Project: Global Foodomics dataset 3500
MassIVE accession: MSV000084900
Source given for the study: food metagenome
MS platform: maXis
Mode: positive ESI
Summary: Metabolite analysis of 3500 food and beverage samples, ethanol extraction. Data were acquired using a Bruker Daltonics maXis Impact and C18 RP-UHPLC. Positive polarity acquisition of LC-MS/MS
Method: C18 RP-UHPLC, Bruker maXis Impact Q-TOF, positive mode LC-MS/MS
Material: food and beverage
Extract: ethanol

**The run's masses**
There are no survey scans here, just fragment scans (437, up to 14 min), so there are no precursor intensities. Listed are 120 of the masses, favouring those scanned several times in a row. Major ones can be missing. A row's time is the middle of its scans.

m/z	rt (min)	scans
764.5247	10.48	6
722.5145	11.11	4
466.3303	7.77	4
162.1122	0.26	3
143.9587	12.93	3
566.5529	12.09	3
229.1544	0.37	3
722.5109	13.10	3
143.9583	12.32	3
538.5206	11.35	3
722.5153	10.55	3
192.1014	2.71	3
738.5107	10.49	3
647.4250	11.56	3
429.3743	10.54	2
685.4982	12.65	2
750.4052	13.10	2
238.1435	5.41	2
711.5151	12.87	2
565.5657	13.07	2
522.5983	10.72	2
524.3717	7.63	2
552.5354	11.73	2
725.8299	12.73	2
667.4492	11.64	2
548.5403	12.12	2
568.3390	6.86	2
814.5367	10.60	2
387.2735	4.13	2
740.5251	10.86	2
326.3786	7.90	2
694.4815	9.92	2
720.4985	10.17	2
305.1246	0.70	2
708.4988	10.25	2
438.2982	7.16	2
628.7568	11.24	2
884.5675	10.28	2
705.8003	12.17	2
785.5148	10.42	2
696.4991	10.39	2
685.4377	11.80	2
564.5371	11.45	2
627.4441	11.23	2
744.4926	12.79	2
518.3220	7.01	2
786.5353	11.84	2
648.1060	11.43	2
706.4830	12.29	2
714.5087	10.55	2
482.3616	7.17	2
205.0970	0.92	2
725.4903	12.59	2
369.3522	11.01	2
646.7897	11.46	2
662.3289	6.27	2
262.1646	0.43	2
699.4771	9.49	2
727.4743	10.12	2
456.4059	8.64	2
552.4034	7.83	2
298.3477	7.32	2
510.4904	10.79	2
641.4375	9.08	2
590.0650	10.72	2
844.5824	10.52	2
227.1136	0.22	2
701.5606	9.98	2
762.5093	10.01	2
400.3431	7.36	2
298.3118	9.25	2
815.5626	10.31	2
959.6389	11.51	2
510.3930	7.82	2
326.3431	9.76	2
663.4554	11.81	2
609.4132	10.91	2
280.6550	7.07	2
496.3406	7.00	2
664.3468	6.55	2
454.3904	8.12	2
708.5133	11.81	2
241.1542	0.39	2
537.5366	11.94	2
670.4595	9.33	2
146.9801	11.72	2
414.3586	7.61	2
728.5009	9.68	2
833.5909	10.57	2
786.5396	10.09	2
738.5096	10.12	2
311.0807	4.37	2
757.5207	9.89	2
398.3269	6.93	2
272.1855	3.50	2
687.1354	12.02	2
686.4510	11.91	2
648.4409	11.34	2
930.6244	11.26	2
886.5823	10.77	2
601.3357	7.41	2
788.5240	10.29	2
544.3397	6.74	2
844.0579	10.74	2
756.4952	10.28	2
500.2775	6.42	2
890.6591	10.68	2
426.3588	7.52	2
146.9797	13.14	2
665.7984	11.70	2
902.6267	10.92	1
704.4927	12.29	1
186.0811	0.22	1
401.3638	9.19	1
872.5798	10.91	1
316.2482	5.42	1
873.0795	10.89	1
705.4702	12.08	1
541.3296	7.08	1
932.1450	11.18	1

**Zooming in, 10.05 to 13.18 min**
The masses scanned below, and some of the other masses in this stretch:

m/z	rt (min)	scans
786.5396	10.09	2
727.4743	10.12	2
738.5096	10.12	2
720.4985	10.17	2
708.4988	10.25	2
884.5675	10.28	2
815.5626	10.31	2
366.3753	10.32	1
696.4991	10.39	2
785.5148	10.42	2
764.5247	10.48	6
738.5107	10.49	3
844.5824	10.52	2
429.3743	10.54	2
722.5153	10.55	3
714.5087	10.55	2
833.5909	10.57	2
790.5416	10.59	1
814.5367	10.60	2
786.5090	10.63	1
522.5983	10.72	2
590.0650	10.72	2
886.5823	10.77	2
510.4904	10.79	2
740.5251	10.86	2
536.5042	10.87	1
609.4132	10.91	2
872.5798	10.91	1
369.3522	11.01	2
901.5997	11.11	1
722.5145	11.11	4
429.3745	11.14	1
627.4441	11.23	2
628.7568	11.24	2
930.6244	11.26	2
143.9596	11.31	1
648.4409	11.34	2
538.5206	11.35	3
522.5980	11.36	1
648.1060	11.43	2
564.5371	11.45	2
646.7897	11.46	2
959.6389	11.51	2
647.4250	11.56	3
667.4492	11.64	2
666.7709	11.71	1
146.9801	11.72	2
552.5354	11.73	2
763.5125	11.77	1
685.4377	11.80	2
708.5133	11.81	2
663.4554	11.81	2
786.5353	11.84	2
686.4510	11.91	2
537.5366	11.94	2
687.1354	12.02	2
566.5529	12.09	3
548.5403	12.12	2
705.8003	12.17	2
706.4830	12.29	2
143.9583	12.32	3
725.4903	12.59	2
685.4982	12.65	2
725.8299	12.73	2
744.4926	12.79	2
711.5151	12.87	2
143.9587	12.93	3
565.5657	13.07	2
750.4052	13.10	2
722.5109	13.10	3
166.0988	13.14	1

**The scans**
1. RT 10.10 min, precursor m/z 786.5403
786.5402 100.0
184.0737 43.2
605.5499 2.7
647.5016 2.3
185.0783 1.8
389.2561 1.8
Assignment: Tentative composition C46H77NO7P+. This scan alone may not settle the call. (p = 0.67)

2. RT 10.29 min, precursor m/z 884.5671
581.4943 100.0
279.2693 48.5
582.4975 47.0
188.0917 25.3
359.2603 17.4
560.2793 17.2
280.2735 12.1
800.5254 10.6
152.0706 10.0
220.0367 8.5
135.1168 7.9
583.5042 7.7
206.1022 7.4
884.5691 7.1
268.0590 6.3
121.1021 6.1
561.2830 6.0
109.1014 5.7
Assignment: Ion C47H83NO12P+, likely [M+H]+ of C47H82NO12P; structure open. (p = 0.78).
Candidates for C47H82NO12P [M+H]+, with the chance of each: CCC=CCC=CCC=CCC=CCC=CCCCC(=O)OC(COC=CCCCCCCCCCCCCCC)COP(=O)(O)OCCNCC1(O)OCC(O)C(O)C1O (in silico), p=0.17 | something else, p=0.83

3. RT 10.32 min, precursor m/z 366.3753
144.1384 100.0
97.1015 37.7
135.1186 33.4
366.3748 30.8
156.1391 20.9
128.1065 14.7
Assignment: Probably FA 24:1 amide, C24H47NO, as [M+H]+. This scan alone may not settle the call. (p = 0.72)

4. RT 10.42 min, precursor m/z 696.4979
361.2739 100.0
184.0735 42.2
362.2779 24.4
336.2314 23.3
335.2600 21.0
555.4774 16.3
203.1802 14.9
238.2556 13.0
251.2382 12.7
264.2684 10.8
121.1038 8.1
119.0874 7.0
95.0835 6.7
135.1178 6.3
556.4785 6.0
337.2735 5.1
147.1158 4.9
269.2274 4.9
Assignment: The ion is C39H71NO7P+. (p = 0.94)

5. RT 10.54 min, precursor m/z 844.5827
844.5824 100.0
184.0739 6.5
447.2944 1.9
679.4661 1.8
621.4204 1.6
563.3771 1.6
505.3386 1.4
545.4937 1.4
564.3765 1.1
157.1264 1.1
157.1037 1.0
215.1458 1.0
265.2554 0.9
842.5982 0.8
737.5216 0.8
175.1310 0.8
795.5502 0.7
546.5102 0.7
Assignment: Tentative composition C47H84NNaO8P+. This ion alone may not settle the call. (p = 0.81)

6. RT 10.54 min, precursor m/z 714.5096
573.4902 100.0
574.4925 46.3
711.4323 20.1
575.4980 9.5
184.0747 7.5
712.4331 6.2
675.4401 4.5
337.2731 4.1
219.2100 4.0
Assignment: The ion is C39H73NO8P+. (p = 1.00)

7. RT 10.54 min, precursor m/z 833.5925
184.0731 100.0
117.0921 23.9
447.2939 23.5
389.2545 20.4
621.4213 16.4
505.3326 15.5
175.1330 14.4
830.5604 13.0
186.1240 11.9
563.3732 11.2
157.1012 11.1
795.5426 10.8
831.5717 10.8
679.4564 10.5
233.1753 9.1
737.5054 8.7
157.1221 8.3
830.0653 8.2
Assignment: By mass alone: 157.1012 C12H13+, 117.0921 C6H13O2+. Formula: undetermined. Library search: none.

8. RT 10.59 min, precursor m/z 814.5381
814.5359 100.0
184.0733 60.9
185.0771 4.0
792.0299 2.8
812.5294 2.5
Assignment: The ion is C47H77NO8P+. This scan alone may not settle the call. (p = 0.97)

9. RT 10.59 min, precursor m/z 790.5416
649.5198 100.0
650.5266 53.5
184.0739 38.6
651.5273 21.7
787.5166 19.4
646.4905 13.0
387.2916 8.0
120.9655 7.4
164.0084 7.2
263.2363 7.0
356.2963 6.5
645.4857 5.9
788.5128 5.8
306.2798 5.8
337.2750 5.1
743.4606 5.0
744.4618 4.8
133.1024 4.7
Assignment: The ion is C45H77NO8P+. (p = 0.99)

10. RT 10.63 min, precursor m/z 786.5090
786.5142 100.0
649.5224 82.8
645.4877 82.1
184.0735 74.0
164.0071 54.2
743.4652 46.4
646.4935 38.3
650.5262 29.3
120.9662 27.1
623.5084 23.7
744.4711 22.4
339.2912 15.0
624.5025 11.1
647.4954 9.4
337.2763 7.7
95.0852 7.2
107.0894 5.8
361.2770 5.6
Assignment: Formula only (level 4): ion C45H73NO8P+; adduct uncertain.

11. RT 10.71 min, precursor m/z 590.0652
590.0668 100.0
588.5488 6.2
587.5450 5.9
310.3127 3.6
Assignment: Likely inorganic or metal-containing ion. This scan alone may not settle the call. (p = 0.78)

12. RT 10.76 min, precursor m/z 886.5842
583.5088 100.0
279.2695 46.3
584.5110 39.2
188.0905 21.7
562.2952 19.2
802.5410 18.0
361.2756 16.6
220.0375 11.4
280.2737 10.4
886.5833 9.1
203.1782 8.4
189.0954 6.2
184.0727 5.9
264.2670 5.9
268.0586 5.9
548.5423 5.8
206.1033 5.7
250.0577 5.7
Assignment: Ion C47H85NO12P+, likely [M+H]+ of C47H84NO12P; structure open. (p = 0.92).
Candidates for C47H84NO12P [M+H]+, with the chance of each: CCCCCC=CCC=CCC=CCC=CCCCC(=O)OC(COC=CCCCCCCCCCCCCCC)COP(=O)(O)OCCNCC1(O)OCC(O)C(O)C1O, p=0.51 | something else, p=0.49

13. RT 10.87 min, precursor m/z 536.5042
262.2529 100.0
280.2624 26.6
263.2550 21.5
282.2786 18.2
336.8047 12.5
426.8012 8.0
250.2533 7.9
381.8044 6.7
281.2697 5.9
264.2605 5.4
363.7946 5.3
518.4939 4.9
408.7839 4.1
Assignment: Tentatively the lipid Cer 34:2;O2 (C34H65NO3, [M+H]+). (p = 0.52)

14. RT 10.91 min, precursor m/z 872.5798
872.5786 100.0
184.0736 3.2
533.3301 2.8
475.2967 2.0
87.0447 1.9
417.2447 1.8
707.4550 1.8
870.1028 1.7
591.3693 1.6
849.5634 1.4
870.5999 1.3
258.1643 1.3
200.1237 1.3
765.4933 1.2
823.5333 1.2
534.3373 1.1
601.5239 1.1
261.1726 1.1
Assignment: By mass alone: 87.0447 C4H7O2+. Formula: undetermined. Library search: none.

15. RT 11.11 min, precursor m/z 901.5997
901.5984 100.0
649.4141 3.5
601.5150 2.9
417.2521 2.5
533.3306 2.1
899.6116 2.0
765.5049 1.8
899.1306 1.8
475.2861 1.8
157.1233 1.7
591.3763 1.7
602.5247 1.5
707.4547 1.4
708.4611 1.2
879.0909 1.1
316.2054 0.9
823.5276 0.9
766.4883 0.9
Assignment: By mass alone: 157.1233 C9H17O2+. Formula: undetermined. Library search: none.

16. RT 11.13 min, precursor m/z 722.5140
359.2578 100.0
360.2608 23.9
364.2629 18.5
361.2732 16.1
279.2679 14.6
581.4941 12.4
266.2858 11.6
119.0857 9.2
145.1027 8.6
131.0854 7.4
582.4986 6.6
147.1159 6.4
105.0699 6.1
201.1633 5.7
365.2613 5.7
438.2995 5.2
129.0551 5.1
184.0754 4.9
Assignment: Ion C41H73NO7P+, likely [M+H]+ of C41H72NO7P; structure open. (p = 0.99)

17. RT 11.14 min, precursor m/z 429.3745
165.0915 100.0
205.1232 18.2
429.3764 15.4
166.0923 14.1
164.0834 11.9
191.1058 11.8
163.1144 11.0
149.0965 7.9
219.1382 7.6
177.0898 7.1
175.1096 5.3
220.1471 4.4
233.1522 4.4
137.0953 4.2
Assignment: Ion C29H49O2+, likely [M+H]+ of C29H48O2; structure open. (p = 0.73)

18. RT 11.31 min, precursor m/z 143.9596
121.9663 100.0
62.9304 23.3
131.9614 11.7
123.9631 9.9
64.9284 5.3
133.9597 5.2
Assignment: Likely inorganic or metal-containing ion. (p = 0.80)

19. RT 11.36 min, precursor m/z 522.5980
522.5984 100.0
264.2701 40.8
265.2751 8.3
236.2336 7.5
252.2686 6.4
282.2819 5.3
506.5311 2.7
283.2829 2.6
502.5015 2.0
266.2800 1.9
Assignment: Tentative composition C36H76N+.

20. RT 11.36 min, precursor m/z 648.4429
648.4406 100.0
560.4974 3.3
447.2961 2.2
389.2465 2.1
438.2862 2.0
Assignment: Tentative composition C39H63NNaO3S+. This scan alone may not settle the call. (p = 0.70)

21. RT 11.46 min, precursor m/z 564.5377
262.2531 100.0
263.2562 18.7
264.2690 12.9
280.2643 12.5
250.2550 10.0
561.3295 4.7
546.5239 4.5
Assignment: Ion C36H70NO3+, likely [M+H]+ of C36H69NO3; structure open. (p = 0.99)

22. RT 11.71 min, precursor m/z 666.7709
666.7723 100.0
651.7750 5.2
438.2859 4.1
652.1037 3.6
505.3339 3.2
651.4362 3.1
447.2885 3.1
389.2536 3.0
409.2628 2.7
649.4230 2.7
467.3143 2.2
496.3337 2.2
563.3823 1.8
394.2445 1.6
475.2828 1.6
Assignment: Likely inorganic or metal-containing ion. This scan alone may not settle the call. (p = 0.75)

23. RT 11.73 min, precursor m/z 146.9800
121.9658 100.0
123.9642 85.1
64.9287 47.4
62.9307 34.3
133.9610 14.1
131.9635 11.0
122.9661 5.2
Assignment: Likely inorganic or metal-containing ion. (p = 0.80)

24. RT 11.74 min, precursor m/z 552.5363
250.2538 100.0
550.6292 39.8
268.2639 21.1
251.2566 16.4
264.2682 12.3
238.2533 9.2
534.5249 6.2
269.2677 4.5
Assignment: Ion C35H70NO3+, likely [M+H]+ of C35H69NO3; structure open. (p = 1.00)

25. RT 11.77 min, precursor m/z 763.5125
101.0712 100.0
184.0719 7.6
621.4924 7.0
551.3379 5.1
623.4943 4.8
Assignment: Tentative composition C41H74NNaO8P+. The selected precursor is its M+1 isotope peak.

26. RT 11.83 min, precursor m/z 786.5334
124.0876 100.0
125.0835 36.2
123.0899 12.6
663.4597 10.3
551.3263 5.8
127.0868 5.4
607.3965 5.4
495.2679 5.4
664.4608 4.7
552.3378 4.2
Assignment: Tentative composition C42H77NO10P+. (p = 0.74) Class: Glycerophospholipids. This scan alone may not settle the call.

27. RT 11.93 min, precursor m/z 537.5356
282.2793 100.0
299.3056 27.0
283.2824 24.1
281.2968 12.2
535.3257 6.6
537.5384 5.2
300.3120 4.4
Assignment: Tentatively N-[2-(hexadecanoylamino)ethyl]hexadecanamide, CCCCCCCCCCCCCCCC(=O)NCCNC(=O)CCCCCCCCCCCCCCC or a related isomer (C34H68N2O2, [M+H]+). (p = 0.68)

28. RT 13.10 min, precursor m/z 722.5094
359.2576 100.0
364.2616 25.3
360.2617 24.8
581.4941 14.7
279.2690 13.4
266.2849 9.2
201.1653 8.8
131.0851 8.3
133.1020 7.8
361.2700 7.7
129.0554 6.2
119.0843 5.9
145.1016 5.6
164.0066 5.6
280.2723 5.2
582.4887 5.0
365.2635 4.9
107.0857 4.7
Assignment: [M+H]+ of C41H72NO7P. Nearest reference: PE O-36:6; the fit is partial.

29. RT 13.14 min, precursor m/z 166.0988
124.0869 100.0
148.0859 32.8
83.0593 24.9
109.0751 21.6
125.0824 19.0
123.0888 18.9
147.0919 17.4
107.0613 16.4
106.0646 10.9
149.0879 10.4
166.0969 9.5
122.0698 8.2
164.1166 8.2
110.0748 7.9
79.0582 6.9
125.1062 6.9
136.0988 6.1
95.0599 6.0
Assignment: Ion C8H12N3O+, likely [M+H]+ of C8H11N3O; structure open. (p = 0.92)

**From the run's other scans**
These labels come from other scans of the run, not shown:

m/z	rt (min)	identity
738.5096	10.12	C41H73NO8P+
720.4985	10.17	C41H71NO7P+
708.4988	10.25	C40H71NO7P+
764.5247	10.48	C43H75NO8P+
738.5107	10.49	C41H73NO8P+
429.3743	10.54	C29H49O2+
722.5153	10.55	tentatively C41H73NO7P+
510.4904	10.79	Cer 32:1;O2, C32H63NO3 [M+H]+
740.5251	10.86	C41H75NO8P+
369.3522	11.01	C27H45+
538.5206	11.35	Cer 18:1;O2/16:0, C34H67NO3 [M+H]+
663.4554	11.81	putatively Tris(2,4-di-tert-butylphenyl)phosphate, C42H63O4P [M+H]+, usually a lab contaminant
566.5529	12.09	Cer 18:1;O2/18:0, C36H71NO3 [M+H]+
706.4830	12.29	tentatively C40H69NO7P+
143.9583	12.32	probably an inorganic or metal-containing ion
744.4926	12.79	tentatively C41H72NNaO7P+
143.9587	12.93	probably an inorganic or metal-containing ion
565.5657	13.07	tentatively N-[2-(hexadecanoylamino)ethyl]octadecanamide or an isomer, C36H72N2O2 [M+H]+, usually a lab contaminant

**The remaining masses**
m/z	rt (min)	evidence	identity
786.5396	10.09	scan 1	tentatively C46H77NO7P+
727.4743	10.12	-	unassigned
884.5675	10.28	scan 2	probably C47H82NO12P [M+H]+
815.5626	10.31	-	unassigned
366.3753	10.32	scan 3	likely FA 24:1 amide, C24H47NO [M+H]+, usually a lab contaminant
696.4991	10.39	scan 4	C39H71NO7P+
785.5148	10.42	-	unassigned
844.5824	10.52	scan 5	tentatively C47H84NNaO8P+
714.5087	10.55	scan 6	C39H73NO8P+
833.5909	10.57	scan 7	unassigned
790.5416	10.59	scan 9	C45H77NO8P+
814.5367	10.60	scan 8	probably C47H77NO8P+
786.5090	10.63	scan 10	C45H73NO8P+
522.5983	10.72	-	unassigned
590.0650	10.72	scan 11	probably an inorganic or metal-containing ion
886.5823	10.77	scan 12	probably C47H84NO12P [M+H]+
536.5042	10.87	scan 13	tentatively Cer 34:2;O2, C34H65NO3 [M+H]+
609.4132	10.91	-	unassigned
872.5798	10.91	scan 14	unassigned
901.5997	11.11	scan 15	unassigned
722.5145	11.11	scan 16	probably C41H72NO7P [M+H]+
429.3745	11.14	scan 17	probably C29H48O2 [M+H]+
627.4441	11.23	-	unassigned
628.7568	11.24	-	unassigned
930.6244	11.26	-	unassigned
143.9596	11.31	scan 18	probably an inorganic or metal-containing ion
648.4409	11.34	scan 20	tentatively C39H63NNaO3S+
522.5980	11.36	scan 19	tentatively C36H76N+
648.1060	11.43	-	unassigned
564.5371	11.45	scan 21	probably C36H69NO3 [M+H]+
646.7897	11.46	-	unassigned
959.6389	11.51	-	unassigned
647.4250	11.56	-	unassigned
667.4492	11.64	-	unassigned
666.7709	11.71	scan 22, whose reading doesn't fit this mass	unassigned
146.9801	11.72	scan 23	probably an inorganic or metal-containing ion
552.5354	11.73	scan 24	probably C35H69NO3 [M+H]+
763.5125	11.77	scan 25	perhaps an isotope peak of C41H74NNaO8P+
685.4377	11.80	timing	probably [M+Na]+ of the molecule that gives 663.4554 (putatively Tris(2,4-di-tert-butylphenyl)phosphate), usually a lab contaminant
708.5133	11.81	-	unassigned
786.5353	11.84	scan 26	tentatively C42H77NO10P+
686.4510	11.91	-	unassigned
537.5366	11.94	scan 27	tentatively N-[2-(hexadecanoylamino)ethyl]hexadecanamide or an isomer, C34H68N2O2 [M+H]+, usually a lab contaminant
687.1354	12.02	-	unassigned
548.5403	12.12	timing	probably [M+H-H2O]+ of the molecule that gives 566.5529 (Cer 18:1;O2/18:0)
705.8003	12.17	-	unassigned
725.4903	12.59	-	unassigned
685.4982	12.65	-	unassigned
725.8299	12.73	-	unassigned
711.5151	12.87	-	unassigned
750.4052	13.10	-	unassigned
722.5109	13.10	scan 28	tentatively PE O-36:6 or an isomer, C41H72NO7P [M+H]+
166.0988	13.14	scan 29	probably C8H11N3O [M+H]+

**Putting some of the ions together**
- At 11.81 min, 2 masses probably come from one molecule, putatively Tris(2,4-di-tert-butylphenyl)phosphate (C42H63O4P), usually a lab contaminant: 663.4554 [M+H]+ and 685.4377 [M+Na]+.
- At 12.09 min, 2 masses probably come from one molecule, Cer 18:1;O2/18:0 (C36H71NO3): 566.5529 [M+H]+ and 548.5403 [M+H-H2O]+.